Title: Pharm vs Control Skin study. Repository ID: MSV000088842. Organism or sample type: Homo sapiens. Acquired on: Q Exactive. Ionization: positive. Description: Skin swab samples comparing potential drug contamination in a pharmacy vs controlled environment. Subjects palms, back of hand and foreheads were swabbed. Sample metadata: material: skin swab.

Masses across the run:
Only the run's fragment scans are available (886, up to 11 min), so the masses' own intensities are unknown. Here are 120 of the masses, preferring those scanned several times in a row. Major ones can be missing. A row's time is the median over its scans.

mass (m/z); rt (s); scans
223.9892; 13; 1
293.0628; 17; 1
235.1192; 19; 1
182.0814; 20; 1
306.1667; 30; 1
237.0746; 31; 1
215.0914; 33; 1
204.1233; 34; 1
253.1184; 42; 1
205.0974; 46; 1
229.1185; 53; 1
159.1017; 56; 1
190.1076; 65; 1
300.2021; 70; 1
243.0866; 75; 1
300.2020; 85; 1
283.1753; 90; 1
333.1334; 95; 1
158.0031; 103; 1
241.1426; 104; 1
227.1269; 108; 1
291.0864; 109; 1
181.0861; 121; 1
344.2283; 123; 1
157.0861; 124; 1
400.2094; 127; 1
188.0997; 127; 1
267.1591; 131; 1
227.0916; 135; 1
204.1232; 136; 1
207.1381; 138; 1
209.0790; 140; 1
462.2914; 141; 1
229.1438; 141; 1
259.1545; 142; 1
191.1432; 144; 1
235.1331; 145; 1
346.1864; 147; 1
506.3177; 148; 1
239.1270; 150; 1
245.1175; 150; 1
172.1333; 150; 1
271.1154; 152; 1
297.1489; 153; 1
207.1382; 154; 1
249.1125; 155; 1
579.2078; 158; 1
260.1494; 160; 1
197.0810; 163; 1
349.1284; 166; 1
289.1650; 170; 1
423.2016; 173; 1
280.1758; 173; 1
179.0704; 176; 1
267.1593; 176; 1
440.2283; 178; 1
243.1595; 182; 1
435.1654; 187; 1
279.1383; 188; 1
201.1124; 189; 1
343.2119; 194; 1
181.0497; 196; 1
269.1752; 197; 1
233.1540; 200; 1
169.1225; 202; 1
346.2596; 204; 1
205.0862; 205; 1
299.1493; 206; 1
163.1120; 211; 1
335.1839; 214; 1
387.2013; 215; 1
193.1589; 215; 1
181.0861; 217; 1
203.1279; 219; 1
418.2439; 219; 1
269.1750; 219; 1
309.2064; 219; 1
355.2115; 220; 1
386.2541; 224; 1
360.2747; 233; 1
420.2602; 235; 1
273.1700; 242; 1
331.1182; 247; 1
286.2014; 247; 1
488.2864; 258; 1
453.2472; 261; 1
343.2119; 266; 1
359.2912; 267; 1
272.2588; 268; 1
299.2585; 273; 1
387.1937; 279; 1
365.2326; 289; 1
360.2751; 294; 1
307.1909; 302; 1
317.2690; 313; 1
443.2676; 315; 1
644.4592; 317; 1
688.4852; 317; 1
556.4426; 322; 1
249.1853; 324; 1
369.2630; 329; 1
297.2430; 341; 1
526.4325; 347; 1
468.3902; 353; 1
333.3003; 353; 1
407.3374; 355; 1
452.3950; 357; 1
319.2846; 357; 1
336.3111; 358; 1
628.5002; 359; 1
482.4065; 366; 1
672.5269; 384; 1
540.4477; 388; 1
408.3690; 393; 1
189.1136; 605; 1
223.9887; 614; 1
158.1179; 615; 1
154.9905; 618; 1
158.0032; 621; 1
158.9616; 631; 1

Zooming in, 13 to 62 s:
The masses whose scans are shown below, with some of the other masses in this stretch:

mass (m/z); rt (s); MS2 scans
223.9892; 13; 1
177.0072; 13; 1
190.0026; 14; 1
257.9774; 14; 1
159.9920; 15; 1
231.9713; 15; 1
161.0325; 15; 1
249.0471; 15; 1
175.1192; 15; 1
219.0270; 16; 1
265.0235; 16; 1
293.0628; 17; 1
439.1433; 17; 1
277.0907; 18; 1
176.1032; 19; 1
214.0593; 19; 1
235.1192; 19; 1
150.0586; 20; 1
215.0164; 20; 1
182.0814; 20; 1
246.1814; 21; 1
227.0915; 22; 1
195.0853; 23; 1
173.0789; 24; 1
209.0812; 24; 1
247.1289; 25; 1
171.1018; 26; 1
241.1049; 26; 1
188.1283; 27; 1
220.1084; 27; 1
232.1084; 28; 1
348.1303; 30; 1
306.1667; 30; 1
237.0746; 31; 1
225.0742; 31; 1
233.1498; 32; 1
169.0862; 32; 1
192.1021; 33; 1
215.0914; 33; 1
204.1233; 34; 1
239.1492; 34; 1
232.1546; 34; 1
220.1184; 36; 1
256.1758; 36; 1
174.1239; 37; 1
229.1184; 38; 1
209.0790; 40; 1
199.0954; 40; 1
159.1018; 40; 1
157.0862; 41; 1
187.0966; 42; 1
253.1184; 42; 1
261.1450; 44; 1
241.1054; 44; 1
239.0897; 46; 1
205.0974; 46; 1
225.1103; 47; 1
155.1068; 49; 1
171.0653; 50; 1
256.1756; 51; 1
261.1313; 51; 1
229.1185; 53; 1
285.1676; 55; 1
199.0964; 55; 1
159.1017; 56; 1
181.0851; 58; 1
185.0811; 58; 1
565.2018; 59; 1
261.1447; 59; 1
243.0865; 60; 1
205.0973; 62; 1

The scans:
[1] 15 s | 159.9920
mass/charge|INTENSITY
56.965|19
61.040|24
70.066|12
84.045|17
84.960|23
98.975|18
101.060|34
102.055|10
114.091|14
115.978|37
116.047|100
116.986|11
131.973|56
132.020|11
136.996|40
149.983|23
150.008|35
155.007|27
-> Precursor loses HNCO to 116.986, C2H5NO2 to 84.960. No confident formula. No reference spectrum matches.

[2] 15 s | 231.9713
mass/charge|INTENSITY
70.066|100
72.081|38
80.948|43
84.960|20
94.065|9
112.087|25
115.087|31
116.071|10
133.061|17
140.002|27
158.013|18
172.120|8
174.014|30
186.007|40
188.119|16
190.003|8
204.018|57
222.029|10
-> No confident formula. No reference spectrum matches.

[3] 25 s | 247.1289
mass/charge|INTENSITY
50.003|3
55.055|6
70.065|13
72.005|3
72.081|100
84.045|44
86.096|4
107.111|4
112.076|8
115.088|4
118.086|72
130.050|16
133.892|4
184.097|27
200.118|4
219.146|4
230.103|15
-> Tentatively gamma-glutamylvaline, CC(C)C(NC(=O)CCC(N)C(=O)O)C(=O)O (C10H18N2O5, [M+H]+). Likely class: Carboxylic acids and derivatives.
Annotated peaks:
  55.055 C4H7+
  70.065 C4H8N+
  72.081 C4H10N+
  84.045 C4H6NO+
  86.096 C5H12N+
  112.076 C6H10NO+
  118.086 C5H12NO2+
  130.050 C5H8NO3+
  184.097 C9H14NO3+
  230.103 C10H16NO5+
Structure candidates for C10H18N2O5 [M+H]+, most likely first:
  70% gamma-glutamylvaline, CC(C)C(NC(=O)CCC(N)C(=O)O)C(=O)O
  4% 2-amino-5-[[(1S)-1-carboxybutyl]amino]-5-oxopentanoic acid, CCCC(NC(=O)CCC(N)C(=O)O)C(=O)O
  26% something else

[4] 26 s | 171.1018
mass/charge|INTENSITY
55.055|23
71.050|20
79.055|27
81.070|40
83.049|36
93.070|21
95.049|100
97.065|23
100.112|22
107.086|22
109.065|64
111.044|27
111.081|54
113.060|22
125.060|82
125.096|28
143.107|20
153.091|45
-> Precursor loses H2O to 153.091, CH2O2 to 125.096, C2H6O to 125.060, C2H4O2 to 111.081. By mass alone: 153.091 C9H13O2+, 143.107 C8H15O2+, 125.096 C8H13O+, 125.060 C7H9O2+, 113.060 C6H9O2+, 111.081 C7H11O+, 111.044 C6H7O2+, 109.065 C7H9O+, 107.086 C8H11+, 97.065 C6H9O+, 95.049 C6H7O+, 93.070 C7H9+, 83.049 C5H7O+, 81.070 C6H9+, 79.055 C6H7+, 71.050 C4H7O+. No confident formula. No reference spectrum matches.

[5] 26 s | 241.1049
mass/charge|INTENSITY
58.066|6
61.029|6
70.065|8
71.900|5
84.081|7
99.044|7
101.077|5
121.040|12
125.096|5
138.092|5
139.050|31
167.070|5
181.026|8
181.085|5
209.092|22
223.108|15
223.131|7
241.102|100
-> Precursor loses C2H4O2 to 181.085. By mass alone: 138.092 C8H12NO+, 99.044 C5H7O2+, 84.081 C5H10N+, 70.065 C4H8N+, 61.029 C2H5O2+. No confident formula. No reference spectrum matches.

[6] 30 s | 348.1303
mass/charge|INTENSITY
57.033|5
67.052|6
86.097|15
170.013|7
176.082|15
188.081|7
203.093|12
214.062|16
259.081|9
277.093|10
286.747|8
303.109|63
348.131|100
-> Tentative composition C15H18N5O5+.
Annotated peaks:
  57.033 C3H5O+
  86.097 C5H12N+
  176.082 C9H10N3O+
  188.081 C10H10N3O+
  214.062 C11H8N3O2+
  277.093 C12H13N4O4+
  303.109 C14H15N4O4+
  348.131 precursor

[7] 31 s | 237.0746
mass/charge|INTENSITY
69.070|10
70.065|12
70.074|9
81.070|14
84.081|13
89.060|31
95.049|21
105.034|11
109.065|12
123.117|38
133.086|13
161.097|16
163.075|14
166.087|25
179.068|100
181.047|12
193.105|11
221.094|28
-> Precursor loses C2H2O3 to 163.075. By mass alone: 133.086 C6H13O3+, 109.065 C7H9O+, 95.049 C6H7O+, 89.060 C4H9O2+, 84.081 C5H10N+, 81.070 C6H9+, 70.065 C4H8N+, 69.070 C5H9+. No confident formula. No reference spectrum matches.

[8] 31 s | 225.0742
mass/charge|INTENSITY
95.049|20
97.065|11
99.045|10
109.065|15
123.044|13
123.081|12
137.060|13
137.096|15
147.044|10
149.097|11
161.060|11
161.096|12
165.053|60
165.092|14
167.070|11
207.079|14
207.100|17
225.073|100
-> Tentative composition C9H14NaO5+. This spectrum alone may not be enough to confirm it.
Annotated peaks:
  95.049 C6H7O+
  97.065 C6H9O+
  99.045 C5H7O2+
  109.065 C7H9O+
  123.044 C7H7O2+
  123.081 C8H11O+
  137.060 C8H9O2+
  147.044 C9H7O2+
  165.053 C7H10NaO3+
  167.070 C9H11O3+
  225.073 precursor

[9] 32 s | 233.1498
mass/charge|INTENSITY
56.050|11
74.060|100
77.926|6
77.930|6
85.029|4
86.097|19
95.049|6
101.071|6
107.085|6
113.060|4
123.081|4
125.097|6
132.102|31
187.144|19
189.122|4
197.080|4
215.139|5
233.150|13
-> Ion C10H21N2O4+, likely [M+H]+ of C10H20N2O4; structure open. Likely class: Carboxylic acids and derivatives.
Annotated peaks:
  56.050 C3H6N+
  74.060 C3H8NO+
  85.029 C4H5O2+
  86.097 C5H12N+
  95.049 C6H7O+
  101.071 C4H9N2O+
  107.085 C8H11+
  113.060 C6H9O2+
  123.081 C8H11O+
  125.097 C8H13O+
  132.102 C6H14NO2+
  187.144 C9H19N2O2+
  215.139 C10H19N2O3+
  233.150 precursor

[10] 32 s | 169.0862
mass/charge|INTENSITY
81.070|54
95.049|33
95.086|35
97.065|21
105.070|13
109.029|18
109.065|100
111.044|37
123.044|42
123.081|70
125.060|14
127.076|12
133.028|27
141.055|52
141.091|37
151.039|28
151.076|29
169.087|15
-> Ion formula C9H13O3+; adduct and structure open. This scan alone may not settle the call.
Annotated peaks:
  81.070 C6H9+
  95.049 C6H7O+
  95.086 C7H11+
  97.065 C6H9O+
  105.070 C8H9+
  109.029 C6H5O2+
  109.065 C7H9O+
  111.044 C6H7O2+
  123.044 C7H7O2+
  123.081 C8H11O+
  125.060 C7H9O2+
  127.076 C7H11O2+
  141.055 C7H9O3+
  141.091 C8H13O2+
  151.076 C9H11O2+
  169.087 precursor

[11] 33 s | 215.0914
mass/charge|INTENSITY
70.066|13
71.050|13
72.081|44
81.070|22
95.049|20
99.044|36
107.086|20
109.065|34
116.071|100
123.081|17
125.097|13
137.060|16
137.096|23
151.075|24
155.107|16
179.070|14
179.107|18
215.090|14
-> Precursor loses 2 H2O to 179.070, CH2O2 + H2O to 151.075. By mass alone: 155.107 C9H15O2+, 137.096 C9H13O+, 137.060 C8H9O2+, 125.097 C8H13O+, 123.081 C8H11O+, 109.065 C7H9O+, 107.086 C8H11+, 99.044 C5H7O2+, 95.049 C6H7O+, 81.070 C6H9+, 72.081 C4H10N+, 71.050 C4H7O+, 70.066 C4H8N+. No confident formula. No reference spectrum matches.

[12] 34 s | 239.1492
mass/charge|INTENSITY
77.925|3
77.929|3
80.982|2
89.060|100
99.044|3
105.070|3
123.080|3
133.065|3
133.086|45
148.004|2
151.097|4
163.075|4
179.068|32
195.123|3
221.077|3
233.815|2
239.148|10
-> Likely pentaethylene glycol, OCCOCCOCCOCCOCCO (C10H22O6, [M+H]+). Likely class: Organooxygen compounds.
Annotated peaks:
  89.060 C4H9O2+ (piece *CCOCCO)
  133.086 C6H13O3+ (piece *CCOCCOCCO)
  239.148 precursor
Structure candidates for C10H22O6 [M+H]+, most likely first:
  86% pentaethylene glycol, OCCOCCOCCOCCOCCO
  14% something else

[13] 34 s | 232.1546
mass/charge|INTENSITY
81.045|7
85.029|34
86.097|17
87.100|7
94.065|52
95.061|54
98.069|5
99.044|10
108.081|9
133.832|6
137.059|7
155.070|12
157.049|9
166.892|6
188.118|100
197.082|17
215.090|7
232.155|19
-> Tentative composition C11H22NO4+.

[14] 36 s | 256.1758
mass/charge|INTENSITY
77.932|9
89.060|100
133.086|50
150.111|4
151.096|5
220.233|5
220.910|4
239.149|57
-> Elutes with scan 12, and together they fit one molecule, C10H22O6, as [M+H]+ there and [M+NH4]+ here. C10H22O6, seen as [M+NH4]+; assigned to pentaethylene glycol, OCCOCCOCCOCCOCCO.
Annotated peaks:
  89.060 C4H9O2+ (piece *CCOCCO)
  133.086 C6H13O3+ (piece *CCOCCOCCO)
  151.096 C6H15O4+ (piece *OCCOCCOCCO)
  239.149 C10H23O6+
Structure candidates for C10H22O6 [M+NH4]+, most likely first:
  90% pentaethylene glycol, OCCOCCOCCOCCOCCO
  10% something else

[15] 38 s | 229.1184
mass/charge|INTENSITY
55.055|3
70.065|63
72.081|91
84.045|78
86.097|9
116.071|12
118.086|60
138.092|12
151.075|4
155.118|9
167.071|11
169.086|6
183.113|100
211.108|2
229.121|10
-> Ion C10H17N2O4+, likely [M+H]+ of C10H16N2O4; structure open. Likely class: Carboxylic acids and derivatives.
Annotated peaks:
  70.065 C4H8N+
  72.081 C4H10N+
  84.045 C4H6NO+
  86.097 C5H12N+
  116.071 C5H10NO2+
  118.086 C5H12NO2+
  138.092 C8H12NO+
  155.118 C8H15N2O+
  167.071 C9H11O3+
  169.086 C9H13O3+
  183.113 C9H15N2O2+
  229.121 precursor

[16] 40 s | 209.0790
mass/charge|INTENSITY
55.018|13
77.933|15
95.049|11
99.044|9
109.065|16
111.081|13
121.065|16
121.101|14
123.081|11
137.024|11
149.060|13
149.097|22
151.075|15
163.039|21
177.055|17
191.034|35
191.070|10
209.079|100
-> Ion C9H14NaO4+, likely [M+Na]+ of C9H14O4; structure open. This ion alone may not settle the call.
Annotated peaks:
  55.018 C3H3O+
  95.049 C6H7O+
  99.044 C5H7O2+
  109.065 C7H9O+
  111.081 C7H11O+
  121.065 C8H9O+
  123.081 C8H11O+
  149.060 C9H9O2+
  151.075 C9H11O2+
  209.079 precursor

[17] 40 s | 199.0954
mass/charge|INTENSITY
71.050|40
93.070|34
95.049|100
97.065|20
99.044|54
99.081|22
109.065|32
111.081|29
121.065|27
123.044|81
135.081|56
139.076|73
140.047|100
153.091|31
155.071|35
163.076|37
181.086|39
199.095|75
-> Precursor loses H2O to 181.086. By mass alone: 155.071 C8H11O3+, 153.091 C9H13O2+, 139.076 C8H11O2+, 135.081 C9H11O+, 123.044 C7H7O2+, 121.065 C8H9O+, 111.081 C7H11O+, 109.065 C7H9O+, 99.081 C6H11O+, 99.044 C5H7O2+, 97.065 C6H9O+, 95.049 C6H7O+, 93.070 C7H9+, 71.050 C4H7O+. No confident formula. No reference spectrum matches.

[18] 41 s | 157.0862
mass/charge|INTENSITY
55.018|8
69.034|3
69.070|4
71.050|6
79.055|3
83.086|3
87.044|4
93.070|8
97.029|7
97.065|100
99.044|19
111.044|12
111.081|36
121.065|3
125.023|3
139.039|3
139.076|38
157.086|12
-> Ion formula C8H13O3+; adduct and structure open.
Annotated peaks:
  55.018 C3H3O+
  69.070 C5H9+
  71.050 C4H7O+
  87.044 C4H7O2+
  93.070 C7H9+
  97.029 C5H5O2+
  97.065 C6H9O+
  99.044 C5H7O2+
  111.044 C6H7O2+
  111.081 C7H11O+
  139.076 C8H11O2+
  157.086 precursor

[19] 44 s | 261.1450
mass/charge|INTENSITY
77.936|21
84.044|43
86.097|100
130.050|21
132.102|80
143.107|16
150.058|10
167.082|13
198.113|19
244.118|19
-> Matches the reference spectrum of gamma-Glutamylleucine. Formula C11H20N2O5, ion [M+H]+, structure CC(C)CC(N=C(O)CCC(N)C(=O)O)C(=O)O. Regioisomers cannot be ruled out by MS2. Belongs to Organic acids and derivatives / Carboxylic acids and derivatives.
Annotated peaks:
  84.044 C4H6NO+
  86.097 C5H12N+
  130.050 C5H8NO3+
  132.102 C6H14NO2+
  198.113 C10H16NO3+
  244.118 C11H18NO5+

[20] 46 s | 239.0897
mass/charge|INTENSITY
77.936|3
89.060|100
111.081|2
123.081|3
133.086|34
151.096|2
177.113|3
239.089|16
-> Ion C10H16NaO5+, likely [M+Na]+ of C10H16O5; structure open. This scan alone may not settle the call.
Annotated peaks:
  89.060 C4H9O2+
  133.086 C6H13O3+
  239.089 precursor

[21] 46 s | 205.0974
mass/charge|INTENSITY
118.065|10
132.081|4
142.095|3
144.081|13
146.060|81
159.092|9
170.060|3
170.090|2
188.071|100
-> [M+H]+, C11H12N2O2, NC(Cc1c[nH]c2ccccc12)C(=O)O, Tryptophan [level 2] Alternative with the same formula: O=C(O)CNCc1c[nH]c2ccccc12. Belongs to Organoheterocyclic compounds > Indoles and derivatives.
Annotated peaks:
  118.065 C8H8N+
  132.081 C9H10N+
  144.081 C10H10N+
  146.060 C9H8NO+
  159.092 C10H11N2+
  170.060 C11H8NO+
  188.071 C11H10NO2+

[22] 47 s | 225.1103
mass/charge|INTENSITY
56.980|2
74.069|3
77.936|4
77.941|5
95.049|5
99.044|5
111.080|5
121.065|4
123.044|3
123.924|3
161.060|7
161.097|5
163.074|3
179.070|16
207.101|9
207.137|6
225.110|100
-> Precursor loses H2O to 207.101. By mass alone: 99.044 C5H7O2+, 95.049 C6H7O+. No confident formula. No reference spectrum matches.

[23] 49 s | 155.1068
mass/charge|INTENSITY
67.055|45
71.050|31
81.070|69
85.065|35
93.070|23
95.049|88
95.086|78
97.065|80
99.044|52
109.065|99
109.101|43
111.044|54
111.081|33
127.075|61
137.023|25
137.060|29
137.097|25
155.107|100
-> Ion C9H15O2+, likely [M+H]+ of C9H14O2; structure open.
Annotated peaks:
  67.055 C5H7+
  71.050 C4H7O+
  81.070 C6H9+
  85.065 C5H9O+
  93.070 C7H9+
  95.049 C6H7O+
  95.086 C7H11+
  97.065 C6H9O+
  99.044 C5H7O2+
  109.065 C7H9O+
  109.101 C8H13+
  111.044 C6H7O2+
  111.081 C7H11O+
  127.075 C7H11O2+
  137.097 C9H13O+
  155.107 precursor

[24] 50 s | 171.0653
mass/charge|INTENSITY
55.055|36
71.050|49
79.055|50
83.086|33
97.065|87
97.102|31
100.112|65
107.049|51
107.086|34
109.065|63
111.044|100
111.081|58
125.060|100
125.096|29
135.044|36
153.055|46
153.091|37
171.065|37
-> Ion C8H11O4+, likely [M+H]+ of C8H10O4; structure open.
Annotated peaks:
  55.055 C4H7+
  71.050 C4H7O+
  79.055 C6H7+
  83.086 C6H11+
  97.065 C6H9O+
  107.049 C7H7O+
  109.065 C7H9O+
  111.044 C6H7O2+
  125.060 C7H9O2+
  135.044 C8H7O2+
  153.055 C8H9O3+
  171.065 precursor

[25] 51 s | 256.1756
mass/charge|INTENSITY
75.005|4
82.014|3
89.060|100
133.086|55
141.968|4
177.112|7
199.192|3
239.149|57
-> C10H22O6, seen as [M+NH4]+; assigned to pentaethylene glycol, OCCOCCOCCOCCOCCO. Likely class: Organooxygen compounds.
Annotated peaks:
  89.060 C4H9O2+ (piece *CCOCCO)
  133.086 C6H13O3+ (piece *CCOCCOCCO)
  177.112 C8H17O4+ (piece *CCOCCOCCOCCO)
  239.149 C10H23O6+
Structure candidates for C10H22O6 [M+NH4]+, most likely first:
  91% pentaethylene glycol, OCCOCCOCCOCCOCCO
  9% something else

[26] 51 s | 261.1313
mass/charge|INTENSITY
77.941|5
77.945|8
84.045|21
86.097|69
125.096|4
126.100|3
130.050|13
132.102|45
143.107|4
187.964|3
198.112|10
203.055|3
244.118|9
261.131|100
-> Elutes with scan 25, and the two masses fit one molecule, C10H22O6, as [M+NH4]+ there and [M+Na]+ here. Going by this scan only: By mass alone: 132.102 C6H14NO2+, 125.096 C8H13O+, 86.097 C5H12N+, 84.045 C4H6NO+. No confident formula. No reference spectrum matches.

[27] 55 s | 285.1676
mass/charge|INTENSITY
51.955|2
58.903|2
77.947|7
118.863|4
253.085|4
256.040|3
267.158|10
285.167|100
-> Tentative composition C13H26NaO5+. This scan alone may not settle the call.

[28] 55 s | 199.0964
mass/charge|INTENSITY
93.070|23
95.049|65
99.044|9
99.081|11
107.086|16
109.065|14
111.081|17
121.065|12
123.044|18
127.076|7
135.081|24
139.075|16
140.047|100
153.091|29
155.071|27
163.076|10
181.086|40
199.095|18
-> Ion formula C10H15O4+; adduct and structure open. This ion alone may not settle the call.
Annotated peaks:
  93.070 C7H9+
  95.049 C6H7O+
  99.044 C5H7O2+
  99.081 C6H11O+
  107.086 C8H11+
  109.065 C7H9O+
  111.081 C7H11O+
  121.065 C8H9O+
  123.044 C7H7O2+
  127.076 C7H11O2+
  135.081 C9H11O+
  139.075 C8H11O2+
  140.047 C7H8O3+•
  153.091 C9H13O2+
  155.071 C8H11O3+
  163.076 C10H11O2+
  181.086 C10H13O3+
  199.095 precursor

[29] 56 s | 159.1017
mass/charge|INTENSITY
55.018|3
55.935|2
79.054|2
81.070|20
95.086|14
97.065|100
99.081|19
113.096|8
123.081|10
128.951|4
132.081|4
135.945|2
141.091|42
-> Ion C8H15O3+, likely [M+H]+ of C8H14O3; structure open.
Annotated peaks:
  81.070 C6H9+
  95.086 C7H11+
  97.065 C6H9O+
  99.081 C6H11O+
  113.096 C7H13O+
  123.081 C8H11O+
  141.091 C8H13O2+

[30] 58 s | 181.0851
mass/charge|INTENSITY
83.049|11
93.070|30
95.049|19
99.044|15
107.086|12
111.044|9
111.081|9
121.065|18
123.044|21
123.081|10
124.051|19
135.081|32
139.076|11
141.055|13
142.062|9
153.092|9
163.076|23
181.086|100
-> Precursor loses H2O to 163.076, CH2O2 to 135.081, C2H4O2 to 121.065, C2H2O3 to 107.086. By mass alone: 153.092 C9H13O2+, 142.062 C5H8N3O2+, 141.055 C7H9O3+, 139.076 C8H11O2+, 135.081 C9H11O+, 124.051 C5H6N3O+, 123.081 C8H11O+, 123.044 C7H7O2+, 121.065 C8H9O+, 111.081 C7H11O+, 111.044 C6H7O2+, 107.086 C8H11+, 99.044 C5H7O2+, 95.049 C6H7O+, 93.070 C7H9+, 83.049 C5H7O+. No confident formula. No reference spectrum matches.

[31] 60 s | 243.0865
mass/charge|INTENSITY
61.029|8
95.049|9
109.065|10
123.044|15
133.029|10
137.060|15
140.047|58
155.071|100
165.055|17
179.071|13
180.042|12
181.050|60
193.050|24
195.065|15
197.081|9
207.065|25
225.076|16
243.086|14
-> Ion C11H15O6+, likely [M+H]+ of C11H14O6; structure open. Likely class: Organooxygen compounds.
Annotated peaks:
  61.029 C2H5O2+
  95.049 C6H7O+
  109.065 C7H9O+
  123.044 C7H7O2+
  133.029 C8H5O2+
  137.060 C8H9O2+
  140.047 C7H8O3+•
  155.071 C8H11O3+
  165.055 C9H9O3+
  179.071 C10H11O3+
  180.042 C9H8O4+•
  181.050 C9H9O4+
  193.050 C10H9O4+
  195.065 C10H11O4+
  197.081 C10H13O4+
  207.065 C11H11O4+
  225.076 C11H13O5+
  243.086 precursor
Structure candidates for C11H14O6 [M+H]+, most likely first:
  48% 2,3-dihydroxy-1-(4-hydroxy-3,5-dimethoxyphenyl)propan-1-one, COc1cc(C(=O)C(O)CO)cc(OC)c1O
  4% methyl 2-hydroxy-2-(4-hydroxy-3,5-dimethoxyphenyl)acetate, COC(=O)C(O)c1cc(OC)c(O)c(OC)c1
  48% something else

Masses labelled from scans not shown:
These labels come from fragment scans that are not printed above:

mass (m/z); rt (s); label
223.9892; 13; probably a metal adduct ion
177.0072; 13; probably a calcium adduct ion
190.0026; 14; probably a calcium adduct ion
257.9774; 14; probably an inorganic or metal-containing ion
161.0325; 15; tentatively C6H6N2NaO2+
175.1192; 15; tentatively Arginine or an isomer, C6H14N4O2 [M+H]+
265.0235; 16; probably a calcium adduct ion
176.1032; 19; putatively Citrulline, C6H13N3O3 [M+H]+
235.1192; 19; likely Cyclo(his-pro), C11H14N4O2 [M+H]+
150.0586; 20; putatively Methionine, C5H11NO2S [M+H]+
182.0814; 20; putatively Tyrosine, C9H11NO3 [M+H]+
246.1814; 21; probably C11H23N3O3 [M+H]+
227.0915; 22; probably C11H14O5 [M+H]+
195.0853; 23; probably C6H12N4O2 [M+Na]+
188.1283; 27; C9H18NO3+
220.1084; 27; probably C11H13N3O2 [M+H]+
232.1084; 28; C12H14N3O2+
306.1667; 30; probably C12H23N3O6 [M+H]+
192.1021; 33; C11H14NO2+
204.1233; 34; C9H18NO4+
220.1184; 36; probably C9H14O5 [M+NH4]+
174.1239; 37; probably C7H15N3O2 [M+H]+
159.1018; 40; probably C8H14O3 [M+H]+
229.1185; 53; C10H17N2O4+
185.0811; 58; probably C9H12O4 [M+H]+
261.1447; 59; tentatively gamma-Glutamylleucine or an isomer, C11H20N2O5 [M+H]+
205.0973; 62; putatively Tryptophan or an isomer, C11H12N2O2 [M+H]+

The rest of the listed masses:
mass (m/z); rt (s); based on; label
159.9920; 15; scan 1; no label
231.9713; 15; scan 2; no label
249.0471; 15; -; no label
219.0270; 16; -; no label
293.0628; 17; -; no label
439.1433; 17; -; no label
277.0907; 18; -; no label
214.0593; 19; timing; probably [M+K]+ of the molecule that gives 176.1032 (putatively Citrulline)
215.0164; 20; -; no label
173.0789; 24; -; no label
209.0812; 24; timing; probably [M+H-H2O]+ of the molecule that gives 227.0915 (C11H14O5)
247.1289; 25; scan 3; tentatively gamma-glutamylvaline, C10H18N2O5 [M+H]+
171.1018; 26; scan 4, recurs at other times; no label (perhaps background, or a peak's tail)
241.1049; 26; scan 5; no label
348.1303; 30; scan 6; tentatively C15H18N5O5+
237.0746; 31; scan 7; no label
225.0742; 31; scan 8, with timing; probably [M+Na]+ of the molecule that gives 220.1184 (C9H14O5)
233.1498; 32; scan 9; probably C10H20N2O4 [M+H]+
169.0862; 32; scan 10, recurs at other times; probably C9H13O3+ (perhaps background, or a peak's tail)
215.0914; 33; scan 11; no label
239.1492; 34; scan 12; likely pentaethylene glycol, C10H22O6 [M+H]+, usually a lab contaminant
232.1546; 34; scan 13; tentatively C11H22NO4+
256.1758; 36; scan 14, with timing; probably [M+NH4]+ of the molecule that gives 239.1492 (likely pentaethylene glycol), usually a lab contaminant
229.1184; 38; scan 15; probably C10H16N2O4 [M+H]+
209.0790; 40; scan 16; probably C9H14O4 [M+Na]+
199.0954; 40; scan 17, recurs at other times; no label (perhaps background, or a peak's tail)
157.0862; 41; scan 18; C8H13O3+
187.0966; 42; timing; probably [M+H]+ of the molecule that gives 209.0790 (C9H14O4)
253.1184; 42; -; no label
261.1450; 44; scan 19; putatively gamma-Glutamylleucine or an isomer, C11H20N2O5 [M+H]+
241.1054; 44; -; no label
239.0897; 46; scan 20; probably C10H16O5 [M+Na]+
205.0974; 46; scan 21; putatively Tryptophan or an isomer, C11H12N2O2 [M+H]+
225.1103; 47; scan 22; no label
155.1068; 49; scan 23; probably C9H14O2 [M+H]+
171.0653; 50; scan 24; probably C8H10O4 [M+H]+
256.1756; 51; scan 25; pentaethylene glycol, C10H22O6 [M+NH4]+, usually a lab contaminant
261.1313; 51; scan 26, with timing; probably [M+Na]+ of the molecule that gives 256.1756 (pentaethylene glycol), usually a lab contaminant
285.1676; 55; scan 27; tentatively C13H26NaO5+
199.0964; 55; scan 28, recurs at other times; probably C10H15O4+ (perhaps background, or a peak's tail)
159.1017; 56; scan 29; probably C8H14O3 [M+H]+
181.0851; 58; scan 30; no label
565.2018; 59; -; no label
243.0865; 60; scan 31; probably C11H14O6 [M+H]+

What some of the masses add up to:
- At 19 s, 2 masses probably come from one molecule, putatively Citrulline (C6H13N3O3): 176.1032 [M+H]+ and 214.0593 [M+K]+.
- At 22 s, 2 masses probably come from one molecule, C11H14O5: 227.0915 [M+H]+ and 209.0812 [M+H-H2O]+.
- At 34 s, 2 masses probably come from one molecule, likely pentaethylene glycol (C10H22O6), usually a lab contaminant: 239.1492 [M+H]+ and 256.1758 [M+NH4]+.
- At 36 s, 2 masses probably come from one molecule, C9H14O5: 220.1184 [M+NH4]+ and 225.0742 [M+Na]+.
- At 40 s, 2 masses probably come from one molecule, C9H14O4: 209.0790 [M+Na]+ and 187.0966 [M+H]+.
- At 51 s, 2 masses probably come from one molecule, pentaethylene glycol (C10H22O6), usually a lab contaminant: 256.1756 [M+NH4]+ and 261.1313 [M+Na]+.